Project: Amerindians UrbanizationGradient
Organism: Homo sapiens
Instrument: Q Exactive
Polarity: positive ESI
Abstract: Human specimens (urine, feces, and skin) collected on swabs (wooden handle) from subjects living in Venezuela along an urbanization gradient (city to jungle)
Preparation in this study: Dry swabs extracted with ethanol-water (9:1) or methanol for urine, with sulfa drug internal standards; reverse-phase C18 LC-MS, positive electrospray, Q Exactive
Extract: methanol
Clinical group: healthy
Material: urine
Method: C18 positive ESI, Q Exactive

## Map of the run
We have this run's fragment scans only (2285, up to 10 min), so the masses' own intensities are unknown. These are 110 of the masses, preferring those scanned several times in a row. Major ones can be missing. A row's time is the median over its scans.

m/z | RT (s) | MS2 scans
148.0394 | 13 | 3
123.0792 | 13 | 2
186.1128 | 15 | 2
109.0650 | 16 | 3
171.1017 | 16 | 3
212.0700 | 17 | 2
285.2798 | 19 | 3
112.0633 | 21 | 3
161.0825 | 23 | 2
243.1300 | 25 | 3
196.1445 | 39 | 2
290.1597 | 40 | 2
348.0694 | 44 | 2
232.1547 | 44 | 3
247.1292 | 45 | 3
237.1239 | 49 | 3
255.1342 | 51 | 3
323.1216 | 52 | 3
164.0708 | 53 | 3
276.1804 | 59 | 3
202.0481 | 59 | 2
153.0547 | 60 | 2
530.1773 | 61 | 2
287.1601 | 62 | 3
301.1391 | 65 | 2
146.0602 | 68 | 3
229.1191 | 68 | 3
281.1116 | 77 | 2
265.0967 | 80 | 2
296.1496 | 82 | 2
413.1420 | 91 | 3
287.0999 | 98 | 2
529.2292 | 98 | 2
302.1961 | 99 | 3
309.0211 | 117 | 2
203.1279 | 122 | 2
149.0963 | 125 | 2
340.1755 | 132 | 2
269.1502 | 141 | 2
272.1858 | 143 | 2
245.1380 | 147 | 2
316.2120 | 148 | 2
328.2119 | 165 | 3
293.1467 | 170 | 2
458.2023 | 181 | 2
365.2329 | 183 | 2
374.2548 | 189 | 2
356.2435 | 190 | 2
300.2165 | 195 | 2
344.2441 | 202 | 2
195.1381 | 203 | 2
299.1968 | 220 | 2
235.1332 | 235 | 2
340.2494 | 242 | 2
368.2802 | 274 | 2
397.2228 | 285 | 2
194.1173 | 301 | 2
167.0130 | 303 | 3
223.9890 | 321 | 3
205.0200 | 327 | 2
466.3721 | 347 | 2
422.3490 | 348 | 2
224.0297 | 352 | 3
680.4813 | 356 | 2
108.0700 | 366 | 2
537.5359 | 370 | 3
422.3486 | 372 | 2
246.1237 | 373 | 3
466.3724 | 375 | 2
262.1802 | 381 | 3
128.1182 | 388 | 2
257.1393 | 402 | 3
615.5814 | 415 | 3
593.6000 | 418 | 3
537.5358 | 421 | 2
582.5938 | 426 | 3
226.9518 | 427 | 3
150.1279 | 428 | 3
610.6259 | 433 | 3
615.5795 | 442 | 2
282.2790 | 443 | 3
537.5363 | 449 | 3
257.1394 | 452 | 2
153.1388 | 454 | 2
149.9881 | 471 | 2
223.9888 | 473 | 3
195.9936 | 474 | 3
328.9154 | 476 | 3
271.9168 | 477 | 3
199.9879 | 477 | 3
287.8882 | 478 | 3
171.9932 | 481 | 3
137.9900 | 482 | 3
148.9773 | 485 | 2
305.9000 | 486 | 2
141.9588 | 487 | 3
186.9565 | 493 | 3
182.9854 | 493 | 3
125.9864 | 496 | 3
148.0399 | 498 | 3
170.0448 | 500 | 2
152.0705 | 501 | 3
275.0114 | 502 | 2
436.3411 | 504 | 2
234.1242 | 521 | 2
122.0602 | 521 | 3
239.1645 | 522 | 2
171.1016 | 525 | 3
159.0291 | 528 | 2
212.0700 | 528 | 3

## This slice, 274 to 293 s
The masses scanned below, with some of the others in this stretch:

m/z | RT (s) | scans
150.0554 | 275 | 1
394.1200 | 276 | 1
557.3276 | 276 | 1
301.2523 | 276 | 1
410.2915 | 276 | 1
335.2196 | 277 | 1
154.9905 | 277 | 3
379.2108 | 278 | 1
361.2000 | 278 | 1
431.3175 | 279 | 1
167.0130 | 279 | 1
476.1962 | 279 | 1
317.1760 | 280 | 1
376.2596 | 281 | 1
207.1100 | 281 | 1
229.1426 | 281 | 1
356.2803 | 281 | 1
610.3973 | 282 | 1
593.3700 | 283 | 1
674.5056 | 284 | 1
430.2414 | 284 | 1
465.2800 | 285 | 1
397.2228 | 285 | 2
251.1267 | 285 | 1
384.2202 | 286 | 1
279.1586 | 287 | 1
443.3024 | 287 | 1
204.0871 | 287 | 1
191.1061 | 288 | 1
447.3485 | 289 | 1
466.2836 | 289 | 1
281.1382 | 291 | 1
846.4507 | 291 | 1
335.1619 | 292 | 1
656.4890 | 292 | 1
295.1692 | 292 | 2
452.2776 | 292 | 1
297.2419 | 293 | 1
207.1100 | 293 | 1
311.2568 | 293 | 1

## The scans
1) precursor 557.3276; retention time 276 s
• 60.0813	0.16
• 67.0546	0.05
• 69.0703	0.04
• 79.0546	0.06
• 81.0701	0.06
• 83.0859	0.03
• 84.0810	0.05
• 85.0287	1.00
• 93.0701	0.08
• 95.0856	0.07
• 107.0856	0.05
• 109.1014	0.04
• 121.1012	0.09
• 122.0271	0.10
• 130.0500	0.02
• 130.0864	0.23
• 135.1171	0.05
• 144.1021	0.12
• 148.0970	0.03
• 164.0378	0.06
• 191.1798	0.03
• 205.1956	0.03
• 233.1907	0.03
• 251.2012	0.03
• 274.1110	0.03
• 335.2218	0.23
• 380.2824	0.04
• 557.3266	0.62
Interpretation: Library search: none. No confident formula. Fragments with one fitting formula: 144.1021 C7H14NO2+, 130.0864 C6H12NO2+, 121.1012 C9H13+, 107.0856 C8H11+, 95.0856 C7H11+, 93.0701 C7H9+, 85.0287 C4H5O2+, 84.0810 C5H10N+, 81.0701 C6H9+, 79.0546 C6H7+, 60.0813 C3H10N+. Possible markers: 85.0287 (the acylcarnitine marker).

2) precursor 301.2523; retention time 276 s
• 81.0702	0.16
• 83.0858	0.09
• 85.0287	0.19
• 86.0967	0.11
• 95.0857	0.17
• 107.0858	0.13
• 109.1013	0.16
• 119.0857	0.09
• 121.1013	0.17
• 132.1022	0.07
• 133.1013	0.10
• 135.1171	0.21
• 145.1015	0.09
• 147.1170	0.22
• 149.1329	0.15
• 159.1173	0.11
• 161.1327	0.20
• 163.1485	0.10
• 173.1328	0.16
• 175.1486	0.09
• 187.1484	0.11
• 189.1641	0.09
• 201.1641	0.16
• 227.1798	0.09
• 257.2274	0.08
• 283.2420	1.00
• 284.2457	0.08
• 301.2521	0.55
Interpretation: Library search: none. No confident formula. Losses from the precursor: H2O to 283.2420. Fragments with one fitting formula: 173.1328 C13H17+, 163.1485 C12H19+, 161.1327 C12H17+, 159.1173 C12H15+, 149.1329 C11H17+, 147.1170 C11H15+, 145.1015 C11H13+, 135.1171 C10H15+, 133.1013 C10H13+, 121.1013 C9H13+, 119.0857 C9H11+, 109.1013 C8H13+, 107.0858 C8H11+, 95.0857 C7H11+, 86.0967 C5H12N+, 85.0287 C4H5O2+, 83.0858 C6H11+, 81.0702 C6H9+.

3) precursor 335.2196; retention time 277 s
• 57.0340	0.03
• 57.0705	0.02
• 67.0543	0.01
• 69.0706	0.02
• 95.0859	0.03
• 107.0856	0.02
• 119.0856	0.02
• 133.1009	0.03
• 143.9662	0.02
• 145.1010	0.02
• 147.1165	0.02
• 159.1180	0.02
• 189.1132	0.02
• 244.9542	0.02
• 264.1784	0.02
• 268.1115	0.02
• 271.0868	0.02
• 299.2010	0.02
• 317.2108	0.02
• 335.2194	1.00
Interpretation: Tentative composition C18H32NaO4+.
Fragment ions:
  m/z 57.0340 C3H5O+
  m/z 57.0705 C4H9+
  m/z 67.0543 C5H7+
  m/z 69.0706 C5H9+
  m/z 95.0859 C7H11+
  m/z 107.0856 C8H11+
  m/z 119.0856 C9H11+
  m/z 133.1009 C10H13+
  m/z 145.1010 C11H13+
  m/z 147.1165 C11H15+
  m/z 159.1180 C12H15+
  m/z 189.1132 C9H17O4+ (loss of C9H15Na)
  m/z 335.2194 C18H32NaO4+ (precursor)

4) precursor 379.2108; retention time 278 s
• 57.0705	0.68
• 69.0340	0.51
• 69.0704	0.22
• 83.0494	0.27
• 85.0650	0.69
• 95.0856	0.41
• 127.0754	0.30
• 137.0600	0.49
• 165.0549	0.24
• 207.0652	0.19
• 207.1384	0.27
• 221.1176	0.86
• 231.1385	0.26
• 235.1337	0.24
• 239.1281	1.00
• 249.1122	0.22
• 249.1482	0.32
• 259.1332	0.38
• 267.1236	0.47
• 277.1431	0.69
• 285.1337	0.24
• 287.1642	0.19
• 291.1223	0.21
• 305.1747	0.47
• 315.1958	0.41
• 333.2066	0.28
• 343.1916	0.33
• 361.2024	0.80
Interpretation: Ion formula C21H31O6+; adduct and structure open.
Fragment ions:
  m/z 57.0705 C4H9+
  m/z 69.0340 C4H5O+
  m/z 69.0704 C5H9+
  m/z 83.0494 C5H7O+
  m/z 85.0650 C5H9O+
  m/z 95.0856 C7H11+
  m/z 127.0754 C7H11O2+
  m/z 137.0600 C8H9O2+
  m/z 165.0549 C9H9O3+
  m/z 207.0652 C11H11O4+ (loss of C10H20O2)
  m/z 207.1384 C13H19O2+ (loss of C8H12O4)
  m/z 221.1176 C13H17O3+ (loss of C8H14O3)
  m/z 231.1385 C15H19O2+ (loss of C6H12O4)
  m/z 235.1337 C14H19O3+ (loss of C7H12O3)
  m/z 239.1281 C13H19O4+ (loss of C8H12O2)
  m/z 249.1122 C14H17O4+ (loss of C7H14O2)
  m/z 249.1482 C15H21O3+ (loss of C6H10O3)
  m/z 259.1332 C16H19O3+ (loss of C5H12O3)
  m/z 267.1236 C14H19O5+ (loss of C7H12O)
  m/z 277.1431 C16H21O4+ (loss of C5H10O2)
  m/z 285.1337 C14H21O6+ (loss of C7H10)
  m/z 287.1642 C18H23O3+ (loss of C3H8O3)
  m/z 291.1223 C16H19O5+ (loss of C5H12O)
  m/z 305.1747 C18H25O4+ (loss of C3H6O2)
  m/z 315.1958 C20H27O3+ (loss of CH2O2 + H2O)
  m/z 333.2066 C20H29O4+ (loss of CH2O2)
  m/z 343.1916 C21H27O4+ (loss of 2 H2O)
  m/z 361.2024 C21H29O5+ (loss of H2O)

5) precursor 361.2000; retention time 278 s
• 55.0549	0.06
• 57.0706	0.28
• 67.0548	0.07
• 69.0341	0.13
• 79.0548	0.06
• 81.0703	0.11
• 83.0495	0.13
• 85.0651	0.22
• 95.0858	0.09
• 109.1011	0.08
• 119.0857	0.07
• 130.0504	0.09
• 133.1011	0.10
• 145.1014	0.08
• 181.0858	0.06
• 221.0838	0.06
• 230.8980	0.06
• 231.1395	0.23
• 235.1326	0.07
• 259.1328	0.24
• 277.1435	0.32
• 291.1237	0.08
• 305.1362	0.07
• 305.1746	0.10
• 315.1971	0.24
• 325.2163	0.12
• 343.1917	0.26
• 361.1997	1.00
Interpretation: [M+H]+ of C21H28O5; best candidate, uncertain: Tricyclodehydroisohumulone, C=C(C)C1CC23C(O)=C(C(=O)CC(C)C)C(=O)C2(O)C(=O)CC3C1(C)C.
Fragment ions:
  m/z 55.0549 C4H7+
  m/z 57.0706 C4H9+
  m/z 67.0548 C5H7+
  m/z 69.0341 C4H5O+
  m/z 79.0548 C6H7+
  m/z 81.0703 C6H9+
  m/z 83.0495 C5H7O+
  m/z 85.0651 C5H9O+
  m/z 95.0858 C7H11+
  m/z 109.1011 C8H13+
  m/z 119.0857 C9H11+
  m/z 133.1011 C10H13+
  m/z 145.1014 C11H13+
  m/z 181.0858 C10H13O3+ (loss of C11H16O2)
  m/z 235.1326 C14H19O3+ (loss of C7H10O2)
  m/z 259.1328 C16H19O3+ (loss of C5H10O2)
  m/z 277.1435 C16H21O4+ (loss of C5H8O)
  m/z 291.1237 C16H19O5+ (loss of C5H10)
  m/z 305.1746 C18H25O4+ (loss of C3H4O)
  m/z 315.1971 C20H27O3+ (loss of CH2O2)
  m/z 343.1917 C21H27O4+ (loss of H2O)
  m/z 361.1997 C21H29O5+ (precursor)
Chance of each structure for C21H28O5 [M+H]+:
  Tricyclodehydroisohumulone, C=C(C)C1CC23C(O)=C(C(=O)CC(C)C)C(=O)C2(O)C(=O)CC3C1(C)C, p=53%
  none of these, p=47%

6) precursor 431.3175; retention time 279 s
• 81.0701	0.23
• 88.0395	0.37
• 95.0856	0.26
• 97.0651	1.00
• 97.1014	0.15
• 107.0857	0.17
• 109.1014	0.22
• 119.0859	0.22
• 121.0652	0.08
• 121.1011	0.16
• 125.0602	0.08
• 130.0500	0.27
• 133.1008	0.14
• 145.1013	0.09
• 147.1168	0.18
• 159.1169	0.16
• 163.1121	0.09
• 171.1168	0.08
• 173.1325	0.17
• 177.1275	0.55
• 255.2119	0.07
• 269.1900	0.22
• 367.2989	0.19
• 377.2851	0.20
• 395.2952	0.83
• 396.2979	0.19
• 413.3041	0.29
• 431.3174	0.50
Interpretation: Best structure, with high confidence: CC(CCCC(C)C1CCC2C3C(O)CC4=CC(=O)CCC4(C)C3CCC12C)C(=O)O (C27H42O4, [M+H]+).
Fragment ions:
  m/z 81.0701 C6H9+
  m/z 95.0856 C7H11+
  m/z 97.0651 C6H9O+
  m/z 97.1014 C7H13+
  m/z 107.0857 C8H11+
  m/z 109.1014 C8H13+
  m/z 119.0859 C9H11+
  m/z 121.0652 C8H9O+
  m/z 121.1011 C9H13+
  m/z 125.0602 C7H9O2+
  m/z 133.1008 C10H13+
  m/z 145.1013 C11H13+
  m/z 147.1168 C11H15+
  m/z 159.1169 C12H15+
  m/z 163.1121 C11H15O+
  m/z 171.1168 C13H15+
  m/z 173.1325 C13H17+
  m/z 177.1275 C12H17O+
  m/z 255.2119 C19H27+ (loss of C8H16O4)
  m/z 269.1900 C19H25O+ (loss of C8H18O3)
  m/z 367.2989 C26H39O+ (loss of CH2O2 + H2O)
  m/z 377.2851 C27H37O+ (loss of 3 H2O)
  m/z 395.2952 C27H39O2+ (loss of 2 H2O)
  m/z 413.3041 C27H41O3+ (loss of H2O)
  m/z 431.3174 C27H43O4+ (precursor)
Chance of each structure for C27H42O4 [M+H]+:
  CC(CCCC(C)C1CCC2C3C(O)CC4=CC(=O)CCC4(C)C3CCC12C)C(=O)O, p=93%
  none of these, p=7%

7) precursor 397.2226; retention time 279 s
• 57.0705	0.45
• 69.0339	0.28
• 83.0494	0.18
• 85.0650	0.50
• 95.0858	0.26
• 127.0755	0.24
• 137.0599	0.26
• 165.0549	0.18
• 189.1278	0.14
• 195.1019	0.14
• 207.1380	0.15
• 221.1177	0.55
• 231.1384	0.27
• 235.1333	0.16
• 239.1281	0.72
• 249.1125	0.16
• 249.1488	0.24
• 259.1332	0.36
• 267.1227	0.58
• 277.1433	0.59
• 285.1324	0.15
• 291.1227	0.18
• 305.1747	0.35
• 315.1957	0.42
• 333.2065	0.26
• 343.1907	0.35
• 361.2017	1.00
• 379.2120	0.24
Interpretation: Ion formula C21H33O7+; adduct and structure open.
Fragment ions:
  m/z 57.0705 C4H9+
  m/z 69.0339 C4H5O+
  m/z 83.0494 C5H7O+
  m/z 85.0650 C5H9O+
  m/z 95.0858 C7H11+
  m/z 127.0755 C7H11O2+
  m/z 137.0599 C8H9O2+
  m/z 165.0549 C9H9O3+
  m/z 189.1278 C13H17O+
  m/z 195.1019 C11H15O3+
  m/z 207.1380 C13H19O2+ (loss of C8H14O5)
  m/z 221.1177 C13H17O3+ (loss of C8H16O4)
  m/z 231.1384 C15H19O2+ (loss of C6H14O5)
  m/z 235.1333 C14H19O3+ (loss of C7H14O4)
  m/z 239.1281 C13H19O4+ (loss of C8H14O3)
  m/z 249.1125 C14H17O4+ (loss of C7H16O3)
  m/z 249.1488 C15H21O3+ (loss of C6H12O4)
  m/z 267.1227 C14H19O5+ (loss of C7H14O2)
  m/z 277.1433 C16H21O4+ (loss of C5H12O3)
  m/z 305.1747 C18H25O4+ (loss of C3H8O3)
  m/z 315.1957 C20H27O3+
  m/z 333.2065 C20H29O4+ (loss of CH2O2 + H2O)
  m/z 343.1907 C21H27O4+ (loss of 3 H2O)
  m/z 361.2017 C21H29O5+ (loss of 2 H2O)
  m/z 379.2120 C21H31O6+ (loss of H2O)

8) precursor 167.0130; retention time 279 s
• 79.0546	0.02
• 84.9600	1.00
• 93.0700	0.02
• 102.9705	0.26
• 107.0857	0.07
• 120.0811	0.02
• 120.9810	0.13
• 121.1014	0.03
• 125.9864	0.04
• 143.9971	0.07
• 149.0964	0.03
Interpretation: Likely inorganic or metal-containing ion.

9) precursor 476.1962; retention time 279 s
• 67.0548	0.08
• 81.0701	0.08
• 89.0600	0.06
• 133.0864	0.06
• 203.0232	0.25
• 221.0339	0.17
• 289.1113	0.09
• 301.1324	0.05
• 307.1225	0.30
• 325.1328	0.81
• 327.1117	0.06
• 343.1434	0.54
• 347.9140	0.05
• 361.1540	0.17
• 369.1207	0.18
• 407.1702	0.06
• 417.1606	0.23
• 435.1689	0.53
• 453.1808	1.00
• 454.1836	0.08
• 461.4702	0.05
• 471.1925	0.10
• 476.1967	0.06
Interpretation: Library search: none. No confident formula. Fragments with one fitting formula: 133.0864 C6H13O3+, 89.0600 C4H9O2+, 81.0701 C6H9+, 67.0548 C5H7+.

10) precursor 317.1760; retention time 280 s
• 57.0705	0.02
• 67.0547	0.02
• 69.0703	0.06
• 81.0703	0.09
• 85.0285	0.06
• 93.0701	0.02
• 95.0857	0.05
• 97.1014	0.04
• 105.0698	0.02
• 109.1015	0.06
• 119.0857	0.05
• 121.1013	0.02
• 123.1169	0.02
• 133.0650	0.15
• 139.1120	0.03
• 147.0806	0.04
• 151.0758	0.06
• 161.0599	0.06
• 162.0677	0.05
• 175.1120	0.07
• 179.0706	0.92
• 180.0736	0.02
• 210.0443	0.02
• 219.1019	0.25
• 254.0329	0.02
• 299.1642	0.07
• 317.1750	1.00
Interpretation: Likely formula C19H24O4 ([M+H]+, ion C19H25O4+).
Fragment ions:
  m/z 69.0703 C5H9+
  m/z 81.0703 C6H9+
  m/z 85.0285 C4H5O2+
  m/z 95.0857 C7H11+
  m/z 97.1014 C7H13+
  m/z 109.1015 C8H13+
  m/z 119.0857 C9H11+ (loss of C10H14O4)
  m/z 133.0650 C9H9O+ (loss of C10H16O3)
  m/z 147.0806 C10H11O+ (loss of C9H14O3)
  m/z 151.0758 C9H11O2+ (loss of C10H14O2)
  m/z 161.0599 C10H9O2+ (loss of C9H16O2)
  m/z 175.1120 C12H15O+ (loss of C7H10O3)
  m/z 179.0706 C10H11O3+ (loss of C9H14O)
  m/z 219.1019 C13H15O3+ (loss of C6H10O)
  m/z 299.1642 C19H23O3+ (loss of H2O)
  m/z 317.1750 C19H25O4+ (precursor)

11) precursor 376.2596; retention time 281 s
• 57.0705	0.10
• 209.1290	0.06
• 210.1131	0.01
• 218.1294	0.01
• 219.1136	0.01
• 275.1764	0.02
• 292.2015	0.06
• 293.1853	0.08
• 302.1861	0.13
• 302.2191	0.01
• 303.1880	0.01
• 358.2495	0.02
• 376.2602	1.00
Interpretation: Ion formula C21H34N3O3+; adduct and structure open. Class: Benzene and substituted derivatives.
Fragment ions:
  m/z 57.0705 C4H9+
  m/z 209.1290 C11H17N2O2+ (loss of C10H17NO)
  m/z 210.1131 C11H16NO3+ (loss of C10H18N2)
  m/z 218.1294 C12H16N3O+ (loss of C9H18O2)
  m/z 219.1136 C12H15N2O2+ (loss of C9H19NO)
  m/z 275.1764 C16H23N2O2+ (loss of C5H11NO)
  m/z 292.2015 C16H26N3O2+ (loss of C5H8O)
  m/z 293.1853 C16H25N2O3+ (loss of C5H9N)
  m/z 302.1861 C17H24N3O2+ (loss of C4H10O)
  m/z 358.2495 C21H32N3O2+ (loss of H2O)
  m/z 376.2602 C21H34N3O3+ (precursor)

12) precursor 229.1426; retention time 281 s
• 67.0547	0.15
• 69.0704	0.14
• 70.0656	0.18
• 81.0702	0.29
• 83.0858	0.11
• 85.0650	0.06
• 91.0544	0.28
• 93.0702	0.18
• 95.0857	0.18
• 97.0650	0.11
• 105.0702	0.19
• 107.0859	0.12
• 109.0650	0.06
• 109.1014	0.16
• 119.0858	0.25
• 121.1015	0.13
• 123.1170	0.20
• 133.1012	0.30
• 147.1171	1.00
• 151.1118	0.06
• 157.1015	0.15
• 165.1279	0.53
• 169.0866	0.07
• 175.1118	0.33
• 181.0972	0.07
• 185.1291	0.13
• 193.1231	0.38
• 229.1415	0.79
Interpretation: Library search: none. No confident formula. Losses from the precursor: 3 H2O to 175.1118. Fragments with one fitting formula: 169.0866 C9H13O3+, 165.1279 C11H17O+, 151.1118 C10H15O+, 123.1170 C9H15+, 121.1015 C9H13+, 109.1014 C8H13+, 109.0650 C7H9O+, 107.0859 C8H11+, 97.0650 C6H9O+, 95.0857 C7H11+, 93.0702 C7H9+, 85.0650 C5H9O+, 83.0858 C6H11+, 81.0702 C6H9+, 70.0656 C4H8N+, 69.0704 C5H9+, 67.0547 C5H7+. Possible markers: 70.0656 (proline immonium).

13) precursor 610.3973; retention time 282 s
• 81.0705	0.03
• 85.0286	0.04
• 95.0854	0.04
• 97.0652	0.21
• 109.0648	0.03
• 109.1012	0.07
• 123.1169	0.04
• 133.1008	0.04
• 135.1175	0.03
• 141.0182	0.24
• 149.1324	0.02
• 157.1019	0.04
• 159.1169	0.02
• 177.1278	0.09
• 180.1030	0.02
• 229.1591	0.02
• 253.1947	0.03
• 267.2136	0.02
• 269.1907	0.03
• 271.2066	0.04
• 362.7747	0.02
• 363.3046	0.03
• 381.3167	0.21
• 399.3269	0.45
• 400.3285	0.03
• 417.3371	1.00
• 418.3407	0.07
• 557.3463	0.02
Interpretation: Likely formula C33H52O9 ([M+NH4]+, ion C33H56NO9+). Class: Steroids and steroid derivatives.
Fragment ions:
  m/z 97.0652 C6H9O+
  m/z 109.1012 C8H13+
  m/z 141.0182 C6H5O4+
  m/z 177.1278 C12H17O+
  m/z 381.3167 C27H41O+
  m/z 399.3269 C27H43O2+
  m/z 417.3371 C27H45O3+ (loss of C6H11NO6)

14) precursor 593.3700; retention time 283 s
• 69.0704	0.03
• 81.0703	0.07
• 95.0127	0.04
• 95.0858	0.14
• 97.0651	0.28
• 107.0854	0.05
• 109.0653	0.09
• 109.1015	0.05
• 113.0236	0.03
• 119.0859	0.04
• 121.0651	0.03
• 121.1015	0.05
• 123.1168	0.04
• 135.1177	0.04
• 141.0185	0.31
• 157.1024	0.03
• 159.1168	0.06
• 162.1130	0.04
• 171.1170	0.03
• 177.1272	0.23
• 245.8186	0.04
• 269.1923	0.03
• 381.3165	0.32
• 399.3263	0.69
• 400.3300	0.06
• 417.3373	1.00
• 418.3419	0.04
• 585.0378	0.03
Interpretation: Comes out with scan 13, and the two masses fit one molecule, C33H52O9, as [M+NH4]+ there and [M+H]+ here. That would make the ion C33H53O9+.
Fragment ions:
  m/z 81.0703 C6H9+
  m/z 95.0858 C7H11+
  m/z 97.0651 C6H9O+
  m/z 107.0854 C8H11+
  m/z 109.0653 C7H9O+
  m/z 109.1015 C8H13+
  m/z 119.0859 C9H11+
  m/z 121.1015 C9H13+
  m/z 135.1177 C10H15+
  m/z 141.0185 C6H5O4+
  m/z 159.1168 C12H15+
  m/z 177.1272 C12H17O+
  m/z 381.3165 C27H41O+
  m/z 399.3263 C27H43O2+ (loss of C6H10O7)
  m/z 417.3373 C27H45O3+ (loss of C6H8O6)

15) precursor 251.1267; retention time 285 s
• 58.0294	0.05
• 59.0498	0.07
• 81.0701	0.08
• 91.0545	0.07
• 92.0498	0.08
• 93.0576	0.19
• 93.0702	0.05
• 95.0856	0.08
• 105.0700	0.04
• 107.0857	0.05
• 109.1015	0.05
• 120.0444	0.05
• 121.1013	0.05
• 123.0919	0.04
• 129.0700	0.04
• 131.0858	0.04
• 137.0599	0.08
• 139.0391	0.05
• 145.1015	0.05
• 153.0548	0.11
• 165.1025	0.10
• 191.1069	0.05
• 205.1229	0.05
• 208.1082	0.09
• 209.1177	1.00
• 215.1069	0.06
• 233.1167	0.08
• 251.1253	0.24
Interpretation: Tentative composition C14H19O4+. This scan alone may not settle the call.
Fragment ions:
  m/z 59.0498 C3H7O+ (loss of C11H12O3)
  m/z 81.0701 C6H9+ (loss of C8H10O4)
  m/z 91.0545 C7H7+ (loss of C7H12O4)
  m/z 93.0702 C7H9+ (loss of C7H10O4)
  m/z 95.0856 C7H11+ (loss of C7H8O4)
  m/z 105.0700 C8H9+ (loss of C6H10O4)
  m/z 107.0857 C8H11+ (loss of C6H8O4)
  m/z 109.1015 C8H13+ (loss of C6H6O4)
  m/z 121.1013 C9H13+ (loss of C5H6O4)
  m/z 131.0858 C10H11+ (loss of C4H8O4)
  m/z 137.0599 C8H9O2+ (loss of C6H10O2)
  m/z 139.0391 C7H7O3+ (loss of C7H12O)
  m/z 145.1015 C11H13+ (loss of C3H6O4)
  m/z 153.0548 C8H9O3+ (loss of C6H10O)
  m/z 191.1069 C12H15O2+ (loss of C2H4O2)
  m/z 205.1229 C13H17O2+ (loss of CH2O2)
  m/z 209.1177 C12H17O3+ (loss of C2H2O)
  m/z 215.1069 C14H15O2+ (loss of 2 H2O)
  m/z 233.1167 C14H17O3+ (loss of H2O)
  m/z 251.1253 C14H19O4+ (precursor)

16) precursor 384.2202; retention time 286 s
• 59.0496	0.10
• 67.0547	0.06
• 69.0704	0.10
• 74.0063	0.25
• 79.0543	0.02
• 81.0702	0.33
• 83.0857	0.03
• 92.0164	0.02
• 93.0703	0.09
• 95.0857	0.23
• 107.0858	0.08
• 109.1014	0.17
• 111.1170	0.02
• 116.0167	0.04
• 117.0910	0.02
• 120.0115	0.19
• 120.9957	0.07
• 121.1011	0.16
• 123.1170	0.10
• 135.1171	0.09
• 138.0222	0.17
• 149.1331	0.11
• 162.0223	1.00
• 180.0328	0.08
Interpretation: Likely formula C20H33NO4S ([M+H]+, ion C20H34NO4S+).
Fragment ions:
  m/z 59.0496 C3H7O+
  m/z 67.0547 C5H7+
  m/z 69.0704 C5H9+
  m/z 74.0063 C2H4NS+
  m/z 81.0702 C6H9+
  m/z 93.0703 C7H9+
  m/z 95.0857 C7H11+
  m/z 107.0858 C8H11+
  m/z 109.1014 C8H13+
  m/z 116.0167 C4H6NOS+
  m/z 120.0115 C3H6NO2S+
  m/z 120.9957 C3H5O3S+
  m/z 121.1011 C9H13+
  m/z 123.1170 C9H15+
  m/z 135.1171 C10H15+
  m/z 138.0222 C3H8NO3S+
  m/z 149.1331 C11H17+
  m/z 162.0223 C5H8NO3S+
  m/z 180.0328 C5H10NO4S+

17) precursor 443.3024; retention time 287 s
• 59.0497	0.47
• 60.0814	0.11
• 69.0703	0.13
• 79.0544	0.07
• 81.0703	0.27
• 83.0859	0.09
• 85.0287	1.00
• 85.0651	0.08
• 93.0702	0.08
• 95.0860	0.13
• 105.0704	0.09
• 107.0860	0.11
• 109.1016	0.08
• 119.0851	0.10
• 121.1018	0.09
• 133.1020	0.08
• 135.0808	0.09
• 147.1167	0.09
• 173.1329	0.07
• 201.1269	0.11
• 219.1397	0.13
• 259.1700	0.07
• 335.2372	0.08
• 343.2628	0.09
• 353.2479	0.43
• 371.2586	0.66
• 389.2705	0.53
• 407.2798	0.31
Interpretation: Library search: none. Ranked ion formulas (unconfirmed): C25H39N4O3+, score 0.37. Losses from the precursor: 3 H2O to 389.2705. Fragments with one fitting formula: 173.1329 C13H17+, 147.1167 C11H15+, 135.0808 C9H11O+, 133.1020 C10H13+, 121.1018 C9H13+, 119.0851 C9H11+, 109.1016 C8H13+, 107.0860 C8H11+, 105.0704 C8H9+, 95.0860 C7H11+, 93.0702 C7H9+, 85.0651 C5H9O+, 85.0287 C4H5O2+, 83.0859 C6H11+, 81.0703 C6H9+, 79.0544 C6H7+, 69.0703 C5H9+, 60.0814 C3H10N+, 59.0497 C3H7O+. Possible markers: 85.0287 (the acylcarnitine marker).

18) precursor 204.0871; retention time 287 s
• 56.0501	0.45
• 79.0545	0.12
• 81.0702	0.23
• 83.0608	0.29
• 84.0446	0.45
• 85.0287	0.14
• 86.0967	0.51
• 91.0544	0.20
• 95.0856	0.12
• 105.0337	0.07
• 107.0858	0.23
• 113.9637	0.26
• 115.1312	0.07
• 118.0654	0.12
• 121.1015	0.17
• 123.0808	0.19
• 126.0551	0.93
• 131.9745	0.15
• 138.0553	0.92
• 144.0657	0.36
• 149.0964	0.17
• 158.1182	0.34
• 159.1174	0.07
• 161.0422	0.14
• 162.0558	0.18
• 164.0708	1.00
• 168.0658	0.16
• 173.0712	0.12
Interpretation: Ion formula C8H14NO5+; adduct and structure open.
Fragment ions:
  m/z 56.0501 C3H6N+ (loss of C5H8O5)
  m/z 79.0545 C6H7+ (loss of C2H7NO5)
  m/z 81.0702 C6H9+ (loss of C2H5NO5)
  m/z 84.0446 C4H6NO+ (loss of C4H8O4)
  m/z 85.0287 C4H5O2+ (loss of C4H9NO3)
  m/z 86.0967 C5H12N+ (loss of C3H2O5)
  m/z 91.0544 C7H7+
  m/z 95.0856 C7H11+ (loss of CH3NO5)
  m/z 105.0337 C7H5O+
  m/z 126.0551 C6H8NO2+ (loss of C2H6O3)
  m/z 138.0553 C7H8NO2+
  m/z 144.0657 C6H10NO3+ (loss of C2H4O2)
  m/z 168.0658 C8H10NO3+ (loss of 2 H2O)
Chance of each structure:
  N-Acetyl-D-Mannosamine, CC(=O)NC(C=O)C(O)C(O)C(O)CO as [M+H-H2O]+, p=10%
  N-acetylglucosamine, CC(=O)NC1C(O)OC(CO)C(O)C1O as [M+H-H2O]+, p=8%
  2-Acetamidoglucal, CC(=O)NC1=COC(CO)C(O)C1O as [M+H]+, p=4%
  none of these, p=78%

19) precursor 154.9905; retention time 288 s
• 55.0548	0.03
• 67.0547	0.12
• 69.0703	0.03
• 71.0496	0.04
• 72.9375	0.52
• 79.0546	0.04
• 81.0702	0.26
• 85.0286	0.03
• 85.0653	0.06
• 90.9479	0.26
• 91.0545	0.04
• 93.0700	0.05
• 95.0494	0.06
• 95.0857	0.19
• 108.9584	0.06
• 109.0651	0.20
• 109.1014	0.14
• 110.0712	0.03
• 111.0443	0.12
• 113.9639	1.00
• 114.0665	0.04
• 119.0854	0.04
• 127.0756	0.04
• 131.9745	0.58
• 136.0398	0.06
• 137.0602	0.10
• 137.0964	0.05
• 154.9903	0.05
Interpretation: Likely inorganic or metal-containing ion.

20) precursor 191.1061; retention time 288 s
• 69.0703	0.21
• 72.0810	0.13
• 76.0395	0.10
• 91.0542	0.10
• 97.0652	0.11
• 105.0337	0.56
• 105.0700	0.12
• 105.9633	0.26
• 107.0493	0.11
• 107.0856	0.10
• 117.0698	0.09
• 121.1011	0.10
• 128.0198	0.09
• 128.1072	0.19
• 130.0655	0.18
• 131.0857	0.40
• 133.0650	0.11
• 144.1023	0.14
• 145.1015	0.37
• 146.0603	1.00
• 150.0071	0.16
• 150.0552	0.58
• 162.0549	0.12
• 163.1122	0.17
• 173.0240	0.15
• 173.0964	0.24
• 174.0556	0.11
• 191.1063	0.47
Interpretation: Tentative composition C12H15O2+. This scan alone may not settle the call.

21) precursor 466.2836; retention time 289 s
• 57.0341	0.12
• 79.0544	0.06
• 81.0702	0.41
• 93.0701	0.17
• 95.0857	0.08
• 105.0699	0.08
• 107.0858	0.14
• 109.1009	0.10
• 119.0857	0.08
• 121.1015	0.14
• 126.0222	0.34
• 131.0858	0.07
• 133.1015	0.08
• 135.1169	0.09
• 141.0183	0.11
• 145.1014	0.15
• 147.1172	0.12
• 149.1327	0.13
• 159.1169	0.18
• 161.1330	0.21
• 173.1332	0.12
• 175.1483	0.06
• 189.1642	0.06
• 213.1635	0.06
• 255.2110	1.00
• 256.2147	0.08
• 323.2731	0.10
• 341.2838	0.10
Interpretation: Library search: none. No confident formula. Fragments with one fitting formula: 173.1332 C13H17+, 161.1330 C12H17+, 159.1169 C12H15+, 149.1327 C11H17+, 147.1172 C11H15+, 145.1014 C11H13+, 135.1169 C10H15+, 133.1015 C10H13+, 131.0858 C10H11+, 121.1015 C9H13+, 119.0857 C9H11+, 109.1009 C8H13+, 107.0858 C8H11+, 105.0699 C8H9+, 95.0857 C7H11+, 93.0701 C7H9+, 81.0702 C6H9+, 79.0544 C6H7+, 57.0341 C3H5O+.

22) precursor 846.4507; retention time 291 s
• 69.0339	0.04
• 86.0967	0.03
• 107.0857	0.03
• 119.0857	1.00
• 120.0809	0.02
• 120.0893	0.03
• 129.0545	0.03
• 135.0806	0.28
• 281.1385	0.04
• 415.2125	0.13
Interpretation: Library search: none. No confident formula. Fragments with one fitting formula: 135.0806 C9H11O+, 119.0857 C9H11+.

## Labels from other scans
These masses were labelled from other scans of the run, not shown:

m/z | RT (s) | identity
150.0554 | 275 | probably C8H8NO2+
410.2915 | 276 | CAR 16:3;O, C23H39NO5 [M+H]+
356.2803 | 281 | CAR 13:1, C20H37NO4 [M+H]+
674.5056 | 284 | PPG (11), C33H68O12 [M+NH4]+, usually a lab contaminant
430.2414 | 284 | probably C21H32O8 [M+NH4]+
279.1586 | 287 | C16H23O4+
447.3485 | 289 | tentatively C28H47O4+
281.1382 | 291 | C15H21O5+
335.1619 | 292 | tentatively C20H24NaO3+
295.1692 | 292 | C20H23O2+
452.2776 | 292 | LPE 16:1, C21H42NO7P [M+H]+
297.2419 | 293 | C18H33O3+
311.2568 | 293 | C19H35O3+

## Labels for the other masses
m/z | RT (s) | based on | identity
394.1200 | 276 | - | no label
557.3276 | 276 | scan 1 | no label
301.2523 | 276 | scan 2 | no label
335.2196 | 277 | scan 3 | tentatively C18H32NaO4+
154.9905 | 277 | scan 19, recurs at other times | probably an inorganic or metal-containing ion (perhaps background, or a peak's tail)
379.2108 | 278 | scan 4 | C21H31O6+
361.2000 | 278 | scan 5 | tentatively Tricyclodehydroisohumulone, C21H28O5 [M+H]+
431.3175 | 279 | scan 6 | CC(CCCC(C)C1CCC2C3C(O)CC4=CC(=O)CCC4(C)C3CCC12C)C(=O)O, C27H42O4 [M+H]+
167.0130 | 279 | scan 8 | probably an inorganic or metal-containing ion
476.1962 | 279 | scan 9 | no label
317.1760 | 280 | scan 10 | probably C19H24O4 [M+H]+
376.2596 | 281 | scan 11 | C21H34N3O3+
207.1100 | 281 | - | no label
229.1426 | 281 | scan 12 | no label
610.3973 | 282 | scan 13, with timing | probably [M+NH4]+ of the molecule that gives 593.3700 (C33H52O9)
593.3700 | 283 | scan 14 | probably C33H52O9 [M+H]+
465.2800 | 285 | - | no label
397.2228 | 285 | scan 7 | C21H33O7+
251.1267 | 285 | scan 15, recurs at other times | tentatively C14H19O4+ (perhaps background, or a peak's tail)
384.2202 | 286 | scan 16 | probably C20H33NO4S [M+H]+
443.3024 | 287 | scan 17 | no label
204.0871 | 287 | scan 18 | C8H14NO5+
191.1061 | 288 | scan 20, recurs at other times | tentatively C12H15O2+ (perhaps background, or a peak's tail)
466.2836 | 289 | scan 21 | no label
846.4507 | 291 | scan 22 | no label
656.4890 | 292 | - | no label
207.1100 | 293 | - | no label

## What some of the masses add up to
- At 283 s, 2 masses probably come from one molecule, C33H52O9: 593.3700 [M+H]+ and 610.3973 [M+NH4]+.